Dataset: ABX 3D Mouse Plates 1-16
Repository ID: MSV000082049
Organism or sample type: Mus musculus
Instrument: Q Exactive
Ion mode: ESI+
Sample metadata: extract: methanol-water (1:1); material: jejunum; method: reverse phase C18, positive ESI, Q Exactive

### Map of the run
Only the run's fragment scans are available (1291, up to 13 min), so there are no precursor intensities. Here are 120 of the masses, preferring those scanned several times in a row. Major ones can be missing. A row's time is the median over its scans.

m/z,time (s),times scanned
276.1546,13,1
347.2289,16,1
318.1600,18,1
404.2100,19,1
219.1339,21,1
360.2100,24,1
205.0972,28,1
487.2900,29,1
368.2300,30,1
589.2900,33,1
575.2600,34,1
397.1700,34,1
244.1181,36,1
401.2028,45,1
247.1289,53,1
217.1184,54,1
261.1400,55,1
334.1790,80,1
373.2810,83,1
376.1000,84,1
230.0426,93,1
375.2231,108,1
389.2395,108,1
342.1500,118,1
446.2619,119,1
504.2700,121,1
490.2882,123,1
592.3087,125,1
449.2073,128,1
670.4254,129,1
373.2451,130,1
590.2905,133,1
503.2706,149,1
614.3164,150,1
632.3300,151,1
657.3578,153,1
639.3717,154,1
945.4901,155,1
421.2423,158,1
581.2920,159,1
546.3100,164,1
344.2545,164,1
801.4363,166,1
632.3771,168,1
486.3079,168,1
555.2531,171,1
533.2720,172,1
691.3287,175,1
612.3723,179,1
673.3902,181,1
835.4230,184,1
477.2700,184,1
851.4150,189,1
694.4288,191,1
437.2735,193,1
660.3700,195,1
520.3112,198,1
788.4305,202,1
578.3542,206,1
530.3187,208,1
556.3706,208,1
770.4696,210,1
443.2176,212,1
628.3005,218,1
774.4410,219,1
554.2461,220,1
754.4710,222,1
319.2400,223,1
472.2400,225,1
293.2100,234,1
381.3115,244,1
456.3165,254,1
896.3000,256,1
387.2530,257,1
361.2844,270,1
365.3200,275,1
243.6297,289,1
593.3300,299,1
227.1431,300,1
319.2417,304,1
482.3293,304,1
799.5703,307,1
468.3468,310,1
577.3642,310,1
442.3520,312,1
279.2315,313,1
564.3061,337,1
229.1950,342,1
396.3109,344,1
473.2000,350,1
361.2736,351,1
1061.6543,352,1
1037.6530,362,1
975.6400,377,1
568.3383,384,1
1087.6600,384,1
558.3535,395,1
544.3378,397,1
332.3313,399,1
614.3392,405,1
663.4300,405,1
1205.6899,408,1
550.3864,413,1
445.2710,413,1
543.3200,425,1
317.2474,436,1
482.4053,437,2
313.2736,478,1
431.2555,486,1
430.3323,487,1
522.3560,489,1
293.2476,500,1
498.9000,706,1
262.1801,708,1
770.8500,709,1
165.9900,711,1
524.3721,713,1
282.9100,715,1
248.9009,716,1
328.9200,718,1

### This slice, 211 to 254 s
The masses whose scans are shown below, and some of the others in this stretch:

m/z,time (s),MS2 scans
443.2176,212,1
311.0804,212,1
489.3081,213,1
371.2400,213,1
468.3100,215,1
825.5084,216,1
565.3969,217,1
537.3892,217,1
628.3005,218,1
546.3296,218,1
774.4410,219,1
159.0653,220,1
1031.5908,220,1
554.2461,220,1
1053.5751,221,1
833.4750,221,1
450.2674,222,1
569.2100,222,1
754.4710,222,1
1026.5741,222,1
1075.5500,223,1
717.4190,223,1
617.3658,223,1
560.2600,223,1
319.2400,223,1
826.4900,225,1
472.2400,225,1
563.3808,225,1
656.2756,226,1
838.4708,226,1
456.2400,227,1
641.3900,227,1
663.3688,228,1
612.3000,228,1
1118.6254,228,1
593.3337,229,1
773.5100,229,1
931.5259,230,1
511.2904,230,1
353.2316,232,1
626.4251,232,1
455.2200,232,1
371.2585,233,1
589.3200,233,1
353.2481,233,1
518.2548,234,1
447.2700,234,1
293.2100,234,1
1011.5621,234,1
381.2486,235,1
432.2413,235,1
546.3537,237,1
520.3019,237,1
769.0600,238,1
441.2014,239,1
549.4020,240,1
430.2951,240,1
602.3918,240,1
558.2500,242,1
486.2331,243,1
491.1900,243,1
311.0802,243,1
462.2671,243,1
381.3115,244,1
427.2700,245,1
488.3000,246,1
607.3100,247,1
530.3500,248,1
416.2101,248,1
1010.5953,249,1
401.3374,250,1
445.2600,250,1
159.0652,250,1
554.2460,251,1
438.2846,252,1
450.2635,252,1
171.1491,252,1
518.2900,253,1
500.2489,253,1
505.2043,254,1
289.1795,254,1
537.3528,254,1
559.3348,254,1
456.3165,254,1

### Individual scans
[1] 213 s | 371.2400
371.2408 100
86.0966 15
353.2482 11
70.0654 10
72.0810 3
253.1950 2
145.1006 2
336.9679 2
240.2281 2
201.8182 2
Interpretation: Small ions: 86.0966 C5H12N+, 72.0810 C4H10N+, 70.0654 C4H8N+.

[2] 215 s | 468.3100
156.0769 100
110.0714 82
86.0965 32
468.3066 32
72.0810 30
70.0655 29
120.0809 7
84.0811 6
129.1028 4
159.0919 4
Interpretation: Small ions: 156.0769 C6H10N3O2+, 120.0809 C8H10N+, 110.0714 C5H8N3+, 86.0965 C5H12N+, 84.0811 C5H10N+, 72.0810 C4H10N+, 70.0655 C4H8N+.

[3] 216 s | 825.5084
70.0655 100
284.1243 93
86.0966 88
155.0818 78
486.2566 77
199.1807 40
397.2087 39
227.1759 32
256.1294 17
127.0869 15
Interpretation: Ion formula probably C39H69N8O11+. Confidence 0.77.
Peak assignments: 486.2566 C21H36N5O8+ | 284.1243 C12H18N3O5+ | 256.1294 C11H18N3O4+ | 227.1759 C12H23N2O2+ | 199.1807 C11H23N2O+ | 155.0818 C7H11N2O2+ | 127.0869 C6H11N2O+ | 86.0966 C5H12N+ | 70.0655 C4H8N+

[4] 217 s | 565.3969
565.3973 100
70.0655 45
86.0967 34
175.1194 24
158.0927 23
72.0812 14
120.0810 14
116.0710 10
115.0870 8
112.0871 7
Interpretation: Tentatively Arg-CA, CC(CCC(=O)NC(CCCNC(=N)N)C(=O)O)C1CCC2C3C(O)CC4CC(O)CCC4(C)C3CC(O)C12C or a related isomer (C30H52N4O6, [M+H]+). Confidence 0.64. Class: Steroids and steroid derivatives.
Peak assignments: 565.3973 precursor | 175.1194 C6H15N4O2+ | 158.0927 C6H12N3O2+ | 120.0810 C8H10N+ | 116.0710 C5H10NO2+ | 115.0870 C5H11N2O+ | 112.0871 C5H10N3+ | 86.0967 C5H12N+ | 72.0812 C4H10N+ | 70.0655 C4H8N+

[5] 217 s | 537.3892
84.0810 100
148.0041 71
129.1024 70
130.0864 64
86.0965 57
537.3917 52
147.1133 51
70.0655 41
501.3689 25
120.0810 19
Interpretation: [M+H]+ of C30H52N2O6; probably Lys-CA, CC(CCC(=O)NC(CCCCN)C(=O)O)C1CCC2C3C(O)CC4CC(O)CCC4(C)C3CC(O)C12C or a near isomer. Confidence 0.78. Class: Steroids and steroid derivatives.
Possible structures for C30H52N2O6 [M+H]+ (probability): Lys-CA, CC(CCC(=O)NC(CCCCN)C(=O)O)C1CCC2C3C(O)CC4CC(O)CCC4(C)C3CC(O)C12C (30%) | none of these (70%)
Peak assignments: 537.3917 precursor | 501.3689 C30H49N2O4+ (2 H2O lost) | 147.1133 C6H15N2O2+ | 130.0864 C6H12NO2+ | 129.1024 C6H13N2O+ | 120.0810 C8H10N+ | 86.0965 C5H12N+ | 84.0810 C5H10N+ | 70.0655 C4H8N+

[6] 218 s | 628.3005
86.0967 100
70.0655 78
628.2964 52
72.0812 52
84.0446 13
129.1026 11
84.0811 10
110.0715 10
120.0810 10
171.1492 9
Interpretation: Small ions: 171.1492 C9H19N2O+, 129.1026 C6H13N2O+, 120.0810 C8H10N+, 110.0715 C5H8N3+, 86.0967 C5H12N+, 84.0811 C5H10N+, 84.0446 C4H6NO+, 72.0812 C4H10N+, 70.0655 C4H8N+.

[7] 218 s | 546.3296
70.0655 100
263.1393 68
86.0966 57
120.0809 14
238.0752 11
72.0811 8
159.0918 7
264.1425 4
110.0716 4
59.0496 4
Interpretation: Ion formula probably C28H44N5O6+. Confidence 0.89. Class: Polypeptides.
Peak assignments: 263.1393 C14H19N2O3+ | 159.0918 C10H11N2+ | 120.0809 C8H10N+ | 110.0716 C5H8N3+ | 86.0966 C5H12N+ | 72.0811 C4H10N+ | 70.0655 C4H8N+

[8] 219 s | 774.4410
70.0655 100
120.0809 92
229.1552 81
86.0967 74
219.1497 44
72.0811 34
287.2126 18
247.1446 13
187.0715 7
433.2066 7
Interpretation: Likely formula C38H59N7O10 ([M+H]+, ion C38H60N7O10+). Confidence 0.88.
Peak assignments: 433.2066 C20H33O10+ | 287.2126 C18H27N2O+ | 247.1446 C14H19N2O2+ | 229.1552 C11H21N2O3+ | 219.1497 C13H19N2O+ | 187.0715 C7H11N2O4+ | 120.0809 C8H10N+ | 86.0967 C5H12N+ | 72.0811 C4H10N+ | 70.0655 C4H8N+

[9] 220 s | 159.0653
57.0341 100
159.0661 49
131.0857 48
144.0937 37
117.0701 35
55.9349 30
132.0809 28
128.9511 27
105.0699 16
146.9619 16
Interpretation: Likely formula C7H10O4 ([M+H]+, ion C7H11O4+).

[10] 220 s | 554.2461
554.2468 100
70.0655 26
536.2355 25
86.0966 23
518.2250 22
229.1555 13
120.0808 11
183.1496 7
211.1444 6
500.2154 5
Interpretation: Precursor loses H2O to 536.2355, 2 H2O to 518.2250, 3 H2O to 500.2154. Small ions: 120.0808 C8H10N+, 86.0966 C5H12N+, 70.0655 C4H8N+.

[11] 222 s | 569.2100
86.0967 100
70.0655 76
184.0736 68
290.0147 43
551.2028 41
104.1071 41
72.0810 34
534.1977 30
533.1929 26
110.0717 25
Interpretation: Small ions: 104.1071 C5H14NO+, 86.0967 C5H12N+, 72.0810 C4H10N+, 70.0655 C4H8N+.

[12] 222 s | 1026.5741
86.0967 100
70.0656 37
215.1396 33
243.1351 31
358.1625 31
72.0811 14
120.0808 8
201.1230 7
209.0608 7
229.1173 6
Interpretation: Small ions: 120.0808 C8H10N+, 86.0967 C5H12N+, 72.0811 C4H10N+, 70.0656 C4H8N+.

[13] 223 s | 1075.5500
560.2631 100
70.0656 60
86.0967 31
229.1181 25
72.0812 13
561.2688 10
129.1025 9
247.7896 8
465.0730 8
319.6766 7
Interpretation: Small ions: 129.1025 C6H13N2O+, 86.0967 C5H12N+, 72.0812 C4H10N+, 70.0656 C4H8N+.

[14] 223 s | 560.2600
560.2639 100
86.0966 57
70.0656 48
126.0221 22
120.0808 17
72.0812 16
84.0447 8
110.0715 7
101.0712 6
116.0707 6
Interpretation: Small ions: 120.0808 C8H10N+, 116.0707 C5H10NO2+, 110.0715 C5H8N3+, 101.0712 C4H9N2O+, 86.0966 C5H12N+, 84.0447 C4H6NO+, 72.0812 C4H10N+, 70.0656 C4H8N+.

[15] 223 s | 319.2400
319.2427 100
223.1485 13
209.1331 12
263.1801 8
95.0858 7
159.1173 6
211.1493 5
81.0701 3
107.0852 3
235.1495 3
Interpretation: Small ions: 159.1173 C12H15+, 107.0852 C8H11+, 95.0858 C7H11+, 81.0701 C6H9+.

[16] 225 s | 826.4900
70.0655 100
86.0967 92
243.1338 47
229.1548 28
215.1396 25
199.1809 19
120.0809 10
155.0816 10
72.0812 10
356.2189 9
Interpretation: Small ions: 155.0816 C7H11N2O2+, 120.0809 C8H10N+, 86.0967 C5H12N+, 72.0812 C4H10N+, 70.0655 C4H8N+.

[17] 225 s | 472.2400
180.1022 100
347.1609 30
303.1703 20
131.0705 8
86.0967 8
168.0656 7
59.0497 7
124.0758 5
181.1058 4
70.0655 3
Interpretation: Ion formula probably C20H34N5O8+. This spectrum alone may not be enough to confirm it. Confidence 0.55.
Peak assignments: 347.1609 C18H23N2O5+ | 303.1703 C17H23N2O3+ | 180.1022 C10H14NO2+ | 168.0656 C8H10NO3+ | 131.0705 C6H11O3+ | 124.0758 C7H10NO+ | 86.0967 C5H12N+ | 59.0497 C3H7O+

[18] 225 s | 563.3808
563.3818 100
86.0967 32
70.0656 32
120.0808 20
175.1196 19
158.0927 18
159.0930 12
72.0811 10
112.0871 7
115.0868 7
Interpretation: Ion formula probably C30H51N4O6+. Confidence 0.69.
Peak assignments: 563.3818 precursor | 175.1196 C6H15N4O2+ | 158.0927 C6H12N3O2+ | 120.0808 C8H10N+ | 115.0868 C5H11N2O+ | 112.0871 C5H10N3+ | 86.0967 C5H12N+ | 72.0811 C4H10N+ | 70.0656 C4H8N+

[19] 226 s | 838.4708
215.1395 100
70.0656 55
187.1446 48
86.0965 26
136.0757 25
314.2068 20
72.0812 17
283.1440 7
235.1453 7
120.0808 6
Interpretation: Likely formula C43H63N7O10 ([M+H]+, ion C43H64N7O10+). Confidence 0.73.
Peak assignments: 314.2068 C15H28N3O4+ | 283.1440 C17H19N2O2+ | 235.1453 C13H19N2O2+ | 215.1395 C10H19N2O3+ | 187.1446 C9H19N2O2+ | 136.0757 C8H10NO+ | 120.0808 C8H10N+ | 86.0965 C5H12N+ | 72.0812 C4H10N+ | 70.0656 C4H8N+

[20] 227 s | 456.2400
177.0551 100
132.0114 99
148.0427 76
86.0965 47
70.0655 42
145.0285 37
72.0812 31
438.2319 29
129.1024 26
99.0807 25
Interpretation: Likely formula C21H39NO6S ([M+Na]+, ion C21H39NNaO6S+). Another ion of the same compound would help confirm this. Confidence 0.83.
Peak assignments: 177.0551 C10H9O3+ | 148.0427 C5H10NO2S+ | 132.0114 C4H6NO2S+ | 99.0807 C6H11O+ | 86.0965 C5H12N+ | 72.0812 C4H10N+ | 70.0655 C4H8N+

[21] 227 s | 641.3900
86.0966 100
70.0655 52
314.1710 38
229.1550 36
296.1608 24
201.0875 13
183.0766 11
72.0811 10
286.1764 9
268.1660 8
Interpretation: Likely formula C30H52N6O9 ([M+H]+, ion C30H53N6O9+). Confidence 0.81.
Peak assignments: 314.1710 C14H24N3O5+ | 296.1608 C14H22N3O4+ | 286.1764 C13H24N3O4+ | 268.1660 C13H22N3O3+ | 229.1550 C11H21N2O3+ | 201.0875 C8H13N2O4+ | 183.0766 C8H11N2O3+ | 86.0966 C5H12N+ | 72.0811 C4H10N+ | 70.0655 C4H8N+

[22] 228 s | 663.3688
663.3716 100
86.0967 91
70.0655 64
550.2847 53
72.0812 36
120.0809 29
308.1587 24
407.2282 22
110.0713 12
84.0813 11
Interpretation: Likely formula C30H52N6O9 ([M+Na]+, ion C30H52N6NaO9+). Another ion of the same compound would help confirm this. Confidence 0.75.
Peak assignments: 663.3716 precursor | 550.2847 C24H41N5NaO8+ | 308.1587 C13H23N3NaO4+ | 120.0809 C8H10N+ | 110.0713 C5H8N3+ | 86.0967 C5H12N+ | 84.0813 C5H10N+ | 72.0812 C4H10N+ | 70.0655 C4H8N+

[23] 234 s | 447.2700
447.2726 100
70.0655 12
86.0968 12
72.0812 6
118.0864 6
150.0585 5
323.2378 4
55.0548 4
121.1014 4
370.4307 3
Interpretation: Small ions: 121.1014 C9H13+, 118.0864 C5H12NO2+, 86.0968 C5H12N+, 72.0812 C4H10N+, 70.0655 C4H8N+, 55.0548 C4H7+. Candidate ion formulas, none certain: C21H39N2O8+ 0.22.

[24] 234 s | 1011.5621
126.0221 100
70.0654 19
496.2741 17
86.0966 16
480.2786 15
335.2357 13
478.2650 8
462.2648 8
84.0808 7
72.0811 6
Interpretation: Small ions: 86.0966 C5H12N+, 84.0808 C5H10N+, 72.0811 C4H10N+, 70.0654 C4H8N+.

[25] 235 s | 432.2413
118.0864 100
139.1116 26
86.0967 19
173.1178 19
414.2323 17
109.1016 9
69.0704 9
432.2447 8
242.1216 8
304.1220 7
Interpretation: Ion formula probably C21H38NO6S+. This scan alone may not settle the call. Confidence 0.71.
Peak assignments: 432.2447 precursor | 414.2323 C21H36NO5S+ (H2O lost) | 304.1220 C13H22NO5S+ | 242.1216 C12H20NO2S+ | 173.1178 C9H17O3+ | 139.1116 C9H15O+ | 118.0864 C5H12NO2+ | 109.1016 C8H13+ | 86.0967 C5H12N+ | 69.0704 C5H9+

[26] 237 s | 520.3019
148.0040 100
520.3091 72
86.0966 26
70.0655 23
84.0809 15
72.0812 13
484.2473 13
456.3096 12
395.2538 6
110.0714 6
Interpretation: Small ions: 110.0714 C5H8N3+, 86.0966 C5H12N+, 84.0809 C5H10N+, 72.0812 C4H10N+, 70.0655 C4H8N+.

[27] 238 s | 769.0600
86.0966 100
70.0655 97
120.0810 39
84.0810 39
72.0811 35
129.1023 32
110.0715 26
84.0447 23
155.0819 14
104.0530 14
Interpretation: Small ions: 155.0819 C7H11N2O2+, 129.1023 C6H13N2O+, 120.0810 C8H10N+, 110.0715 C5H8N3+, 86.0966 C5H12N+, 84.0810 C5H10N+, 84.0447 C4H6NO+, 72.0811 C4H10N+, 70.0655 C4H8N+.

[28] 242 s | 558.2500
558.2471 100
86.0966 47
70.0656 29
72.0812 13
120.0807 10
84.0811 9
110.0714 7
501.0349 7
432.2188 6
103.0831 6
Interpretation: Candidate ion formulas, none certain: C21H40N3O14+ 0.55. Assuming C21H40N3O14+: fragment formulas: 432.2188 C15H34N3O11+, 120.0807 C8H10N+, 110.0714 C5H8N3+, 86.0966 C5H12N+, 84.0811 C5H10N+, 72.0812 C4H10N+, 70.0656 C4H8N+.

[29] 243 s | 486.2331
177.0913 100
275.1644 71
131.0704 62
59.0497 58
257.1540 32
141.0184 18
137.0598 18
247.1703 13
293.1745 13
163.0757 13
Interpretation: Likely formula C23H32O10 ([M+NH4]+, ion C23H36NO10+). This scan alone may not settle the call. Confidence 0.90.
Peak assignments: 293.1745 C17H25O4+ | 275.1644 C17H23O3+ | 257.1540 C17H21O2+ | 247.1703 C16H23O2+ | 177.0913 C11H13O2+ | 163.0757 C10H11O2+ | 141.0184 C6H5O4+ | 137.0598 C8H9O2+ | 131.0704 C6H11O3+ | 59.0497 C3H7O+

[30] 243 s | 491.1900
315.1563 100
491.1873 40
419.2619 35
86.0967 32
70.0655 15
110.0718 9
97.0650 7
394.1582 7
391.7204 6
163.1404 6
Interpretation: Elutes with scan 29, and together they fit one molecule, C23H32O10, as [M+NH4]+ there and [M+Na]+ here. Without that clue: Small ions: 97.0650 C6H9O+, 86.0967 C5H12N+, 70.0655 C4H8N+.

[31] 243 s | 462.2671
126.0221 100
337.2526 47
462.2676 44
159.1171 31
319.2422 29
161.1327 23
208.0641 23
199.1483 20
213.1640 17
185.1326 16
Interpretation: Ion formula probably C26H40NO4S+. Confidence 0.64.
Peak assignments: 462.2676 precursor | 337.2526 C24H33O+ | 319.2422 C24H31+ | 213.1640 C16H21+ | 208.0641 C7H14NO4S+ | 199.1483 C15H19+ | 185.1326 C14H17+ | 161.1327 C12H17+ | 159.1171 C12H15+ | 126.0221 C2H8NO3S+

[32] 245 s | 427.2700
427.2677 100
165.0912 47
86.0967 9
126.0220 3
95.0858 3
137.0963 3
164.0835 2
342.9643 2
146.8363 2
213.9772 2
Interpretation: Candidate ion formulas, none certain: C24H35N4O3+ 0.51. If right, neutral C24H34N4O3, [M+H]+. Assuming C24H35N4O3+: assigned product ions: 165.0912 C10H13O2+, 137.0963 C9H13O+, 95.0858 C7H11+, 86.0967 C5H12N+.

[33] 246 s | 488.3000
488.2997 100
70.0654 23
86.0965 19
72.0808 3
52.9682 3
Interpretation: Ion formula probably C28H42NO6+. Another ion of the same compound would help confirm this. Confidence 0.73.
Peak assignments: 488.2997 precursor | 86.0965 C5H12N+ | 72.0808 C4H10N+ | 70.0654 C4H8N+

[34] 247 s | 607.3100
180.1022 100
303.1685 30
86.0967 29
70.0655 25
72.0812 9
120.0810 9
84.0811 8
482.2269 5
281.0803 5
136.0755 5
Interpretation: Ion formula probably C33H43N4O7+. This scan alone may not settle the call. Confidence 0.66.
Peak assignments: 482.2269 C26H32N3O6+ | 281.0803 C17H13O4+ | 180.1022 C10H14NO2+ | 136.0755 C8H10NO+ | 120.0810 C8H10N+ | 86.0967 C5H12N+ | 84.0811 C5H10N+ | 72.0812 C4H10N+ | 70.0655 C4H8N+

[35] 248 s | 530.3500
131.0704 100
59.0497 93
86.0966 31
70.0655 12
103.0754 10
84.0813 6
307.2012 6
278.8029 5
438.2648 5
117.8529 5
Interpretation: Small ions: 131.0704 C6H11O3+, 103.0754 C5H11O2+, 86.0966 C5H12N+, 84.0813 C5H10N+, 70.0655 C4H8N+, 59.0497 C3H7O+.

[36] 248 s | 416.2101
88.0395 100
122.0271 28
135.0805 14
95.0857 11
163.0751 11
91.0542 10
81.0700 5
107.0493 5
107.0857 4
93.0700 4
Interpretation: Likely formula C20H33NO6S ([M+H]+, ion C20H34NO6S+). Confidence 0.76.
Peak assignments: 163.0751 C10H11O2+ | 135.0805 C9H11O+ | 122.0271 C3H8NO2S+ | 107.0857 C8H11+ | 107.0493 C7H7O+ | 95.0857 C7H11+ | 93.0700 C7H9+ | 91.0542 C7H7+ | 88.0395 C3H6NO2+ | 81.0700 C6H9+

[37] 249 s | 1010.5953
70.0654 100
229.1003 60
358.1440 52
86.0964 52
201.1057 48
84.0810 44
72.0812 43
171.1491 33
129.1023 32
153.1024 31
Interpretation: Small ions: 153.1024 C8H13N2O+, 129.1023 C6H13N2O+, 86.0964 C5H12N+, 84.0810 C5H10N+, 72.0812 C4H10N+, 70.0654 C4H8N+.

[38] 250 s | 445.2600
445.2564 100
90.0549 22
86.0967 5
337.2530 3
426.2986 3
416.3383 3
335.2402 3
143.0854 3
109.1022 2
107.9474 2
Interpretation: Small ions: 143.0854 C11H11+, 90.0549 C3H8NO2+, 86.0967 C5H12N+. Candidate ion formulas, none certain: C27H33N4O2+ 0.17.

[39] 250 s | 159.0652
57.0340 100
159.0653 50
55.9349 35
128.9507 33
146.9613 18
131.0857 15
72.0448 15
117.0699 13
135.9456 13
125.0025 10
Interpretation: Likely formula C7H10O4 ([M+H]+, ion C7H11O4+).

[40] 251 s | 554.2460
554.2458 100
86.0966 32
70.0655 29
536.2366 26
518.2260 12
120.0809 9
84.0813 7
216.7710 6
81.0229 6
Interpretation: Precursor loses H2O to 536.2366, 2 H2O to 518.2260. Candidate ion formulas, none certain: C23H40NO14+ 0.66. If right, neutral C23H39NO14, [M+H]+. Assuming C23H40NO14+: fragments: 536.2366 C23H38NO13+, 518.2260 C23H36NO12+, 120.0809 C8H10N+, 86.0966 C5H12N+, 84.0813 C5H10N+, 70.0655 C4H8N+.

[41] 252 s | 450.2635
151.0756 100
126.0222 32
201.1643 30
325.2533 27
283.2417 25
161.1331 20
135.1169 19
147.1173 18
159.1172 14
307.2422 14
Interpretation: Small ions: 161.1331 C12H17+, 159.1172 C12H15+, 147.1173 C11H15+, 135.1169 C10H15+.

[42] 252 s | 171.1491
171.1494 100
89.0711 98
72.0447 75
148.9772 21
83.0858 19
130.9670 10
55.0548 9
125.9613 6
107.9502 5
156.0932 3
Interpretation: Likely formula C9H18N2O ([M+H]+, ion C9H19N2O+). Confidence 0.89.
Possible structures for C9H18N2O [M+H]+ (probability): 3-Cyclohexyl-1,1-dimethylurea, CN(C)C(=O)NC1CCCCC1 (28%) | none of these (72%)
Peak assignments: 171.1494 precursor | 89.0711 C3H9N2O+ (C6H10 lost) | 83.0858 C6H11+ (C3H8N2O lost) | 72.0447 C3H6NO+ (C6H13N lost) | 55.0548 C4H7+

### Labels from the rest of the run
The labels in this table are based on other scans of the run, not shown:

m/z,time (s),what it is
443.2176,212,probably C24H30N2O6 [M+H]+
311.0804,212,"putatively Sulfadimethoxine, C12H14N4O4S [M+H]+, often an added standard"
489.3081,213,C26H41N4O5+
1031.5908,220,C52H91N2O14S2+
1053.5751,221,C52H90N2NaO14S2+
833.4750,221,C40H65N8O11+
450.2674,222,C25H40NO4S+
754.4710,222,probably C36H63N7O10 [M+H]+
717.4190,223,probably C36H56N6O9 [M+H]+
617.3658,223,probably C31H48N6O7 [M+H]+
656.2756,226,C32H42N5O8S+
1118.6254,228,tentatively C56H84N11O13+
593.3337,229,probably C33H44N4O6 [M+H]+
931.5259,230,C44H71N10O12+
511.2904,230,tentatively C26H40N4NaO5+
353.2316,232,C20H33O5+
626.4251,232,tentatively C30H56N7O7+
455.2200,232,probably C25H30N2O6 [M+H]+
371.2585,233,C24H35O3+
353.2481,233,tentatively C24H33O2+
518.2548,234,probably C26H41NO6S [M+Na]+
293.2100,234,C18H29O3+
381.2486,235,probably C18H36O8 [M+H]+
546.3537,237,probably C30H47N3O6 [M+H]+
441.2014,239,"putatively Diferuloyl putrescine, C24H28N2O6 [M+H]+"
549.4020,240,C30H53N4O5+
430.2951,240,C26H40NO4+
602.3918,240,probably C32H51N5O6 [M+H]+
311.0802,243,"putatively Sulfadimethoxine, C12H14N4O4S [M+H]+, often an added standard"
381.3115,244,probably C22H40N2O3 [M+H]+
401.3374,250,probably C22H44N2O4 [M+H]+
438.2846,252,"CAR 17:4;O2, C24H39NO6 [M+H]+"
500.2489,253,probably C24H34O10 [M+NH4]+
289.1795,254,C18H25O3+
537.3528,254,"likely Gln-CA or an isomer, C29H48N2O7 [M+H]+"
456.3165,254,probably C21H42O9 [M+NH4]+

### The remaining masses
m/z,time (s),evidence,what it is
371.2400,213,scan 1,no label
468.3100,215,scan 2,no label
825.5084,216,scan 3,tentatively C39H69N8O11+
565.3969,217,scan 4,"tentatively Arg-CA or an isomer, C30H52N4O6 [M+H]+"
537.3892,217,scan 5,"likely Lys-CA or an isomer, C30H52N2O6 [M+H]+"
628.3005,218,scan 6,no label
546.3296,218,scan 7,tentatively C28H44N5O6+
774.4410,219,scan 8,probably C38H59N7O10 [M+H]+
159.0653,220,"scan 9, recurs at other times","probably C7H10O4 [M+H]+ (perhaps background, or a peak's tail)"
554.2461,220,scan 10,no label
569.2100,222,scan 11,no label
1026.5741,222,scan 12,no label
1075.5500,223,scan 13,no label
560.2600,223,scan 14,no label
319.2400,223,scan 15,no label
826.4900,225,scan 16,no label
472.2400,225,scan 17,tentatively C20H34N5O8+
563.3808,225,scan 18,tentatively C30H51N4O6+
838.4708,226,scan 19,probably C43H63N7O10 [M+H]+
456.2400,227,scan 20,probably C21H39NO6S [M+Na]+
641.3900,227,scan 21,probably C30H52N6O9 [M+H]+
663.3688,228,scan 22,probably C30H52N6O9 [M+Na]+
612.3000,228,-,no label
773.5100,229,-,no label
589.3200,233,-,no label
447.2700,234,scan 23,no label
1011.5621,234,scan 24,no label
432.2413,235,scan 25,tentatively C21H38NO6S+
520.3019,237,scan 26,no label
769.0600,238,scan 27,no label
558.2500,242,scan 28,no label
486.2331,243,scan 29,probably C23H32O10 [M+NH4]+
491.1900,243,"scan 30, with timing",probably [M+Na]+ of the molecule that gives 486.2331 (C23H32O10)
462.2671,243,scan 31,tentatively C26H40NO4S+
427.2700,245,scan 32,no label
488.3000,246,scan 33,tentatively C28H42NO6+
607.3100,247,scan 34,tentatively C33H43N4O7+
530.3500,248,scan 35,no label
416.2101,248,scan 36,probably C20H33NO6S [M+H]+
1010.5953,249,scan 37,no label
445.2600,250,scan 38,no label
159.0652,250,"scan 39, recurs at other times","probably C7H10O4 [M+H]+ (perhaps background, or a peak's tail)"
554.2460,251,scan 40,no label
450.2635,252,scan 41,no label
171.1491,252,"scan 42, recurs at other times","probably C9H18N2O [M+H]+ (perhaps background, or a peak's tail)"
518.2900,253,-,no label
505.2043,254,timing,probably [M+Na]+ of the molecule that gives 500.2489 (C24H34O10)
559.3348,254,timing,probably [M+Na]+ of the molecule that gives 537.3528 (likely Gln-CA or an isomer)

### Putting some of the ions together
- At 243 s, 2 masses probably come from one molecule, C23H32O10: 486.2331 [M+NH4]+ and 491.1900 [M+Na]+.
- At 253 s, 2 masses probably come from one molecule, C24H34O10: 500.2489 [M+NH4]+ and 505.2043 [M+Na]+.
- At 254 s, 2 masses probably come from one molecule, likely Gln-CA or an isomer (C29H48N2O7): 537.3528 [M+H]+ and 559.3348 [M+Na]+.